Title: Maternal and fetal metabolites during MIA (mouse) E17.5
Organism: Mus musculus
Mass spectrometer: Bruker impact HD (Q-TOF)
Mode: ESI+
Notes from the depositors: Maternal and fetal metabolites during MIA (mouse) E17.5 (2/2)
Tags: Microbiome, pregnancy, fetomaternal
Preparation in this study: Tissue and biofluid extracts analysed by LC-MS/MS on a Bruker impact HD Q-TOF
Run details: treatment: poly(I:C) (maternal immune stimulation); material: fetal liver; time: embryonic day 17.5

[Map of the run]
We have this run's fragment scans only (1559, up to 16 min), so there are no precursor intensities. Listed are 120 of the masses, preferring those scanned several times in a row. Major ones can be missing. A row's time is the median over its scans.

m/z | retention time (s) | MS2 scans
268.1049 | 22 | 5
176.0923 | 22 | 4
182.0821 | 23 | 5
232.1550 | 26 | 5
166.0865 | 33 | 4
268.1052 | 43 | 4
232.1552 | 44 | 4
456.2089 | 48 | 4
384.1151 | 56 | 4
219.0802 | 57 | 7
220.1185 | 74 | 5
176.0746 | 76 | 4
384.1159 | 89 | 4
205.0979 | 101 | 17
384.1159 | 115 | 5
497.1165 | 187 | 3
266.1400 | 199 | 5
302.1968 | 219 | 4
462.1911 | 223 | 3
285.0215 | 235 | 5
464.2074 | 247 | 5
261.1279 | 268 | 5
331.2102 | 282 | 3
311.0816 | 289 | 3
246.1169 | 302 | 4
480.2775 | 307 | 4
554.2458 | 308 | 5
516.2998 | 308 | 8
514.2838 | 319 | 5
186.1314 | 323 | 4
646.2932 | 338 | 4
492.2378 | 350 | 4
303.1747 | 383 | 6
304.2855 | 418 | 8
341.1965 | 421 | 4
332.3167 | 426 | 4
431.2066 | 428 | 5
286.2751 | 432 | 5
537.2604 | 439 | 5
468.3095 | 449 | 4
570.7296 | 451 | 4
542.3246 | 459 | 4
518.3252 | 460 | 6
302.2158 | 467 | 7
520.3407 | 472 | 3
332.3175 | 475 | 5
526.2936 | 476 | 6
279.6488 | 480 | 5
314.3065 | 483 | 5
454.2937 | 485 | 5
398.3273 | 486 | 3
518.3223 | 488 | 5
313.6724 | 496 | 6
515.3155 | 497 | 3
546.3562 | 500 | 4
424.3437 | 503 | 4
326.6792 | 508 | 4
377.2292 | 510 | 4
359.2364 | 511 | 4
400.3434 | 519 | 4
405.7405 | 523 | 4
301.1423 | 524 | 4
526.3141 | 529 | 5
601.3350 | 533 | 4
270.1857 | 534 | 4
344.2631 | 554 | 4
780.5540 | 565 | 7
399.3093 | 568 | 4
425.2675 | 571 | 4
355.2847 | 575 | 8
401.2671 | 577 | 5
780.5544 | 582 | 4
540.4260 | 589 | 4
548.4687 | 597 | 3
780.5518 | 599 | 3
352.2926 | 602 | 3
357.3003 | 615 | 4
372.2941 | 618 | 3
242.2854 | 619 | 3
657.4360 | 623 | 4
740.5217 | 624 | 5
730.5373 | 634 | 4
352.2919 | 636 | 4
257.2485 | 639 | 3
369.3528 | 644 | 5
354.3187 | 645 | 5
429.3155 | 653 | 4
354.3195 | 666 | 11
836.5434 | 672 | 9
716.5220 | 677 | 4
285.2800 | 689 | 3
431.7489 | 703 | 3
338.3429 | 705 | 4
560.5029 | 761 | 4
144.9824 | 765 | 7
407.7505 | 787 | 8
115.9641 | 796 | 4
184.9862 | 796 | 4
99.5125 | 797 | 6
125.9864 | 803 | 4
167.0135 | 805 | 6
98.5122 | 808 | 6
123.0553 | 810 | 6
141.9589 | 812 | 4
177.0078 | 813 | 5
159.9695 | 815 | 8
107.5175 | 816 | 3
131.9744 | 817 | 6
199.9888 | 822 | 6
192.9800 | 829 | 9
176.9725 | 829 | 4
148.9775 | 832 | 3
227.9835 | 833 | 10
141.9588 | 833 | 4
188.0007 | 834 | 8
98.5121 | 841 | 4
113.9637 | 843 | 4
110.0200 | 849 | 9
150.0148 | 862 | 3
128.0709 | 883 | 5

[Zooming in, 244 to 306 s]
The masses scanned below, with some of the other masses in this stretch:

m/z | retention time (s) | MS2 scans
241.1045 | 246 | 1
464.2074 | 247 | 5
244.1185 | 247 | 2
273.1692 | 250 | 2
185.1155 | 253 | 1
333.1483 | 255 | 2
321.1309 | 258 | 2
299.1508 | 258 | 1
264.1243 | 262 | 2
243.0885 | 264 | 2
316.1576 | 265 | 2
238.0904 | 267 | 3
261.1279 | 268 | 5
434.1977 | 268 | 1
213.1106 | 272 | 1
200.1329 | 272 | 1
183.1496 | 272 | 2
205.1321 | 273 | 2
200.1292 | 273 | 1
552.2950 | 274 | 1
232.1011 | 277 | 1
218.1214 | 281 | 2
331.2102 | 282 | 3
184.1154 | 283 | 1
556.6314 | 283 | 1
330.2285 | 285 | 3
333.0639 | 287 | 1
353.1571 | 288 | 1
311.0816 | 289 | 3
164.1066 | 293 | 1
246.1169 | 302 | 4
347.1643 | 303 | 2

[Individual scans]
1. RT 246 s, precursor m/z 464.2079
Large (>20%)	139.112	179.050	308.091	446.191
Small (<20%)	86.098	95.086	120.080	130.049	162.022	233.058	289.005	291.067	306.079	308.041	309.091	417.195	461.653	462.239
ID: [M+H]+ of C19H33N3O8S; probably 4-hydroxynonenal glutathione, CCCCCC(O)C(CC=O)SCC(NC(=O)CCC(N)C(=O)O)C(=O)NCC(=O)O or a near isomer.
Fragment ions:
  139.112 C9H15O+
  308.091 C10H18N3O6S+

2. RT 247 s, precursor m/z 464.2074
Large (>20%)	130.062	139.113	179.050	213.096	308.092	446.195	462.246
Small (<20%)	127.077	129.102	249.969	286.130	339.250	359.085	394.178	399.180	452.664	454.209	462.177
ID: [M+H]+ of C19H33N3O8S; a weak lead is 4-hydroxynonenal glutathione, CCCCCC(O)C(CC=O)SCC(NC(=O)CCC(N)C(=O)O)C(=O)NCC(=O)O or something close to it. This scan alone may not settle the call.
Fragment ions:
  129.102 C6H13N2O+
  130.062 C4H8N3O2+
  139.113 C9H15O+
  213.096 C11H17O2S+
  286.130 C13H20NO6+
  308.092 C10H18N3O6S+
  446.195 C19H32N3O7S+
Structure candidates for C19H33N3O8S [M+H]+, most likely first:
  4-hydroxynonenal glutathione, CCCCCC(O)C(CC=O)SCC(NC(=O)CCC(N)C(=O)O)C(=O)NCC(=O)O, p=0.32
  GSHNA, CCCCCC1OC(O)CC1SCC(NC(=O)CCC(N)C(=O)O)C(=O)NCC(=O)O, p=0.13
  none of these, p=0.55

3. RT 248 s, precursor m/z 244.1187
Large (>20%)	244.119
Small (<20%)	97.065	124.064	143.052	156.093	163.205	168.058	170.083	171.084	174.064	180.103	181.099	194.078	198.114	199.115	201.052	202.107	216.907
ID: Ion formula probably C11H18NO5+. This ion alone may not settle the call.

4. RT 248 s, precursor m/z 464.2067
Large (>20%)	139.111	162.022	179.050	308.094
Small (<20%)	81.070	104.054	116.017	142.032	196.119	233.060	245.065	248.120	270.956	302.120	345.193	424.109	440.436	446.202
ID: [M+H]+ of C19H33N3O8S; a weak lead is 4-hydroxynonenal glutathione, CCCCCC(O)C(CC=O)SCC(NC(=O)CCC(N)C(=O)O)C(=O)NCC(=O)O or something close to it. Likely class: Carboxylic acids and derivatives.
Fragment ions:
  81.070 C6H9+
  116.017 C4H6NOS+
  139.111 C9H15O+
  142.032 C6H8NOS+
  162.022 C5H8NO3S+
  196.119 C7H18NO5+
  345.193 C17H29O7+

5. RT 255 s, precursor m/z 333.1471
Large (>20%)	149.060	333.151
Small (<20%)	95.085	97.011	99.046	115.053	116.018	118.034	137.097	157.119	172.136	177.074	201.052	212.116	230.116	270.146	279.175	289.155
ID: Small ions: 137.097 C9H13O+, 95.085 C7H11+.

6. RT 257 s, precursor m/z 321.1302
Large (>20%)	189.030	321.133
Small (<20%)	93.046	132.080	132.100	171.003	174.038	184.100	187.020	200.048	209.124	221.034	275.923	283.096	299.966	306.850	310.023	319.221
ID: Small ions: 132.080 C9H10N+.

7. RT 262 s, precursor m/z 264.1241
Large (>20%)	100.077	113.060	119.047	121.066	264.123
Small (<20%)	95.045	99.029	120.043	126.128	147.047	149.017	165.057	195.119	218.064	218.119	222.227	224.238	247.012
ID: Likely formula C14H17NO4 ([M+H]+, ion C14H18NO4+).

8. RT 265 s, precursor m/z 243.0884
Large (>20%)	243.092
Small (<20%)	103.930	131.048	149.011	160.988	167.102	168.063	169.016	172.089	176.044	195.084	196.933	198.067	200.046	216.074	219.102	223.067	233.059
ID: Precursor loses CH3NO to 198.067, CH4S to 195.084.

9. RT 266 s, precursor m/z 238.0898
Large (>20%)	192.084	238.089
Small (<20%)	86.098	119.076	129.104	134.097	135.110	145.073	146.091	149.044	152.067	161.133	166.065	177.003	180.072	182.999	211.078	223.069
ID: Precursor loses CH2O2 to 192.084. Small ions: 134.097 C9H12N+.

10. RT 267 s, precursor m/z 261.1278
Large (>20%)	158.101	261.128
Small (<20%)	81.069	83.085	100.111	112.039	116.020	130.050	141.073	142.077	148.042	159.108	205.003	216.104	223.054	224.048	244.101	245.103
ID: [M+H]+ of C11H20N2O3S; a weak lead is 2-[(2-pentyl-1,3-thiazolidine-4-carbonyl)amino]acetic acid, CCCCCC1NC(C(=O)NCC(=O)O)CS1 or something close to it.
Fragment ions:
  81.069 C6H9+
  83.085 C6H11+
  112.039 C5H6NO2+
  130.050 C5H8NO3+
  141.073 C8H13S+
  158.101 C8H16NS+
  244.101 C11H18NO3S+
  261.128 C11H21N2O3S+ (precursor)
Structure candidates for C11H20N2O3S [M+H]+, most likely first:
  2-[(2-pentyl-1,3-thiazolidine-4-carbonyl)amino]acetic acid, CCCCCC1NC(C(=O)NCC(=O)O)CS1, p=0.45
  none of these, p=0.55

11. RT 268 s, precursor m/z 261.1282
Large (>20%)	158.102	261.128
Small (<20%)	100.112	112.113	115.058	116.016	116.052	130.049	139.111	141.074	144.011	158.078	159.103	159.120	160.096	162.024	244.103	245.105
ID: Ion formula probably C11H21N2O3S+.

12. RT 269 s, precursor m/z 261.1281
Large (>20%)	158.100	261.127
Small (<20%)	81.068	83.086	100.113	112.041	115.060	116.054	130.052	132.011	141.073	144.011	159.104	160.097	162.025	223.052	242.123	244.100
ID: [M+H]+ of C11H20N2O3S; a weak lead is 2-[(2-pentyl-1,3-thiazolidine-4-carbonyl)amino]acetic acid, CCCCCC1NC(C(=O)NCC(=O)O)CS1 or something close to it.
Fragment ions:
  83.086 C6H11+
  112.041 C5H6NO2+
  116.054 C5H10NS+
  141.073 C8H13S+
  144.011 C5H6NO2S+
  158.100 C8H16NS+
  160.097 C7H14NO3+
  244.100 C11H18NO3S+
  261.127 C11H21N2O3S+ (precursor)
Structure candidates for C11H20N2O3S [M+H]+, most likely first:
  2-[(2-pentyl-1,3-thiazolidine-4-carbonyl)amino]acetic acid, CCCCCC1NC(C(=O)NCC(=O)O)CS1, p=0.46
  none of these, p=0.54

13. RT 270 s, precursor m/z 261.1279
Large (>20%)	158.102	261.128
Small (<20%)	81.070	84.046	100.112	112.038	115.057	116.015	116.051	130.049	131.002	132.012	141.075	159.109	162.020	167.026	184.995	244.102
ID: Ion formula probably C11H21N2O3S+.

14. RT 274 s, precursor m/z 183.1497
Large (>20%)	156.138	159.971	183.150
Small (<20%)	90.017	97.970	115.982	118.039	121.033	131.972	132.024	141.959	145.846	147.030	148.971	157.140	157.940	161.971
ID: Likely formula C10H18N2O ([M+H]+, ion C10H19N2O+). This scan alone may not settle the call.
Fragment ions:
  156.138 C9H18NO+
  183.150 C10H19N2O+ (precursor)

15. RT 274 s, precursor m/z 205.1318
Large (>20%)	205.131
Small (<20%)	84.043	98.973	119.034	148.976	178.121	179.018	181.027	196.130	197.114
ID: Comes out with scan 14, and the two masses fit one molecule, C10H18N2O, as [M+H]+ there and [M+Na]+ here. The ion is then C10H18N2NaO+.

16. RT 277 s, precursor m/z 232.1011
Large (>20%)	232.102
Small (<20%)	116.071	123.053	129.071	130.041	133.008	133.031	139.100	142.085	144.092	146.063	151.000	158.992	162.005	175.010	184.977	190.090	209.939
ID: Precursor loses C2H2O to 190.090. Small ions: 116.071 C5H10NO2+.

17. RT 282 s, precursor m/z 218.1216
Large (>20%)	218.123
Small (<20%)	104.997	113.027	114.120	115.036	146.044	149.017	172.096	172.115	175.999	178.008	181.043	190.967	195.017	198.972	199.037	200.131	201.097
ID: Ion formula probably C10H20NO2S+. This scan alone may not settle the call.

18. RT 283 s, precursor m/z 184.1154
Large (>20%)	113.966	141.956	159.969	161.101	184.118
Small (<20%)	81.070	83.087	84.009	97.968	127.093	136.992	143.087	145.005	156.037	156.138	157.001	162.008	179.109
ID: Small ions: 143.087 C11H11+, 83.087 C6H11+, 81.070 C6H9+.

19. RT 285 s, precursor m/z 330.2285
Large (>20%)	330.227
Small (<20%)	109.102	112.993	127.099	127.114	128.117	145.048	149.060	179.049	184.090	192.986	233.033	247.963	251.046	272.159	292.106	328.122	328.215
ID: Ion formula probably C17H32NO5+. This scan alone may not settle the call.

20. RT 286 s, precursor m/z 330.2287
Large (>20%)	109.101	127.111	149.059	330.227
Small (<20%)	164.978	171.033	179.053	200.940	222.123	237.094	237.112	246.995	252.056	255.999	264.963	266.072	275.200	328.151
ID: Ion formula probably C17H32NO5+. This scan alone may not settle the call.

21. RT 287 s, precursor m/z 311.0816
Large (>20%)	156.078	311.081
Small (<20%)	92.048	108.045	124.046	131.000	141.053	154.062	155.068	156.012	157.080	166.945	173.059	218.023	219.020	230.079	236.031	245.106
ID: Neutral formula C12H14N4O4S ([M+H]+); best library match Sulfadimethoxine, SMILES COc1cc(NS(=O)(=O)c2ccc(N)cc2)nc(OC)n1. Alternative with the same formula: Sulfadoxine (COc1ncnc(NS(=O)(=O)c2ccc(N)cc2)c1OC).
Fragment ions:
  108.045 C6H6NO+
  154.062 C6H8N3O2+
  156.012 C6H6NO2S+
  156.078 C6H10N3O2+
  218.023 C6H8N3O4S+
  311.081 C12H15N4O4S+ (precursor)

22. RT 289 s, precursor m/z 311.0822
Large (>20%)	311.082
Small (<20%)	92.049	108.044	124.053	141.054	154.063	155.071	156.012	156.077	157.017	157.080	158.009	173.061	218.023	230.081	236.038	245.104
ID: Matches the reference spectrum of Sulfadimethoxine. Formula C12H14N4O4S, ion [M+H]+, structure COc1cc(NS(=O)(=O)c2ccc(N)cc2)nc(OC)n1. Could also be Sulfadoxine (COc1ncnc(NS(=O)(=O)c2ccc(N)cc2)c1OC).
Fragment ions:
  92.049 C6H6N+
  108.044 C6H6NO+
  155.071 C8H11O3+
  156.012 C6H6NO2S+
  156.077 C6H10N3O2+
  218.023 C6H8N3O4S+
  236.038 C11H10NO3S+
  245.104 C12H13N4O2+
  311.082 C12H15N4O4S+ (precursor)

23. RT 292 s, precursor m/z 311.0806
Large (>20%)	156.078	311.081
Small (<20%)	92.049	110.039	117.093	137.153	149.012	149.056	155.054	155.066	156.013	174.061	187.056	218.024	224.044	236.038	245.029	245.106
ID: Sulfadimethoxine, COc1cc(NS(=O)(=O)c2ccc(N)cc2)nc(OC)n1 or a close isomer (C12H14N4O4S, [M+H]+).
Fragment ions:
  92.049 C6H6N+
  149.056 C4H9N2O4+
  156.078 C6H10N3O2+
  218.024 C6H8N3O4S+
  245.106 C12H13N4O2+
  311.081 C12H15N4O4S+ (precursor)
Structure candidates for C12H14N4O4S [M+H]+, most likely first:
  Sulfadimethoxine, COc1cc(NS(=O)(=O)c2ccc(N)cc2)nc(OC)n1, p=0.36
  sulphamoprine, COc1cc(OC)nc(NS(=O)(=O)c2ccc(N)cc2)n1, p=0.09
  Sulfadoxine, COc1ncnc(NS(=O)(=O)c2ccc(N)cc2)c1OC, p=0.05
  none of these, p=0.50

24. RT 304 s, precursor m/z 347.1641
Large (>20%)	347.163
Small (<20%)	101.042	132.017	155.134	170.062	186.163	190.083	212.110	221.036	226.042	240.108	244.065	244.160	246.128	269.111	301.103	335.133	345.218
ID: No confident match or formula.

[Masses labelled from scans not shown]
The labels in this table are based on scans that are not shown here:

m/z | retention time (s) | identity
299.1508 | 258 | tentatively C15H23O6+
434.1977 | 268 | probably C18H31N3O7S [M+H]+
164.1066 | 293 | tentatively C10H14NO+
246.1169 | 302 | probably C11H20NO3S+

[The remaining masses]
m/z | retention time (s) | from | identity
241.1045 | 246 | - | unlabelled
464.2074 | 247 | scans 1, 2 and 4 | likely 4-hydroxynonenal glutathione or an isomer, C19H33N3O8S [M+H]+
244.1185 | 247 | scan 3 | tentatively C11H18NO5+
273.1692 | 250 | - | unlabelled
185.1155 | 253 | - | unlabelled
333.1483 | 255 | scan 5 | unlabelled
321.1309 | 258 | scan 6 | unlabelled
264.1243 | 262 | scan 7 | probably C14H17NO4 [M+H]+
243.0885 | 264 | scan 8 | unlabelled
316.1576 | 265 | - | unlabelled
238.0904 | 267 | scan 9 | unlabelled
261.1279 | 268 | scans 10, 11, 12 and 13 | tentatively 2-[(2-pentyl-1,3-thiazolidine-4-carbonyl)amino]acetic acid or an isomer, C11H20N2O3S [M+H]+
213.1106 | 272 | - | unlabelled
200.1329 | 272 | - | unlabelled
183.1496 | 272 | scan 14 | probably C10H18N2O [M+H]+
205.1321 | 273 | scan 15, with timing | probably [M+Na]+ of the molecule that gives 183.1496 (C10H18N2O)
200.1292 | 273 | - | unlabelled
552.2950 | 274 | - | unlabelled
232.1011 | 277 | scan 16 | unlabelled
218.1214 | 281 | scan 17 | tentatively C10H20NO2S+
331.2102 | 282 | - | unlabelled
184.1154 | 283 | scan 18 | unlabelled
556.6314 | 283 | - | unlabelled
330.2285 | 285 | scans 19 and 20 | tentatively C17H32NO5+
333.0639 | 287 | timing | probably [M+Na]+ of the molecule that gives 311.0816 (putatively Sulfadimethoxine or an isomer), often an added standard
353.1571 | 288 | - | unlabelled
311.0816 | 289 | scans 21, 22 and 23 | putatively Sulfadimethoxine or an isomer, C12H14N4O4S [M+H]+, often an added standard
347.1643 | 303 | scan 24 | unlabelled

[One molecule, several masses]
- At 272 s, 2 masses probably come from one molecule, C10H18N2O: 183.1496 [M+H]+ and 205.1321 [M+Na]+.
- At 289 s, 2 masses probably come from one molecule, putatively Sulfadimethoxine or an isomer (C12H14N4O4S), often an added standard: 311.0816 [M+H]+ and 333.0639 [M+Na]+.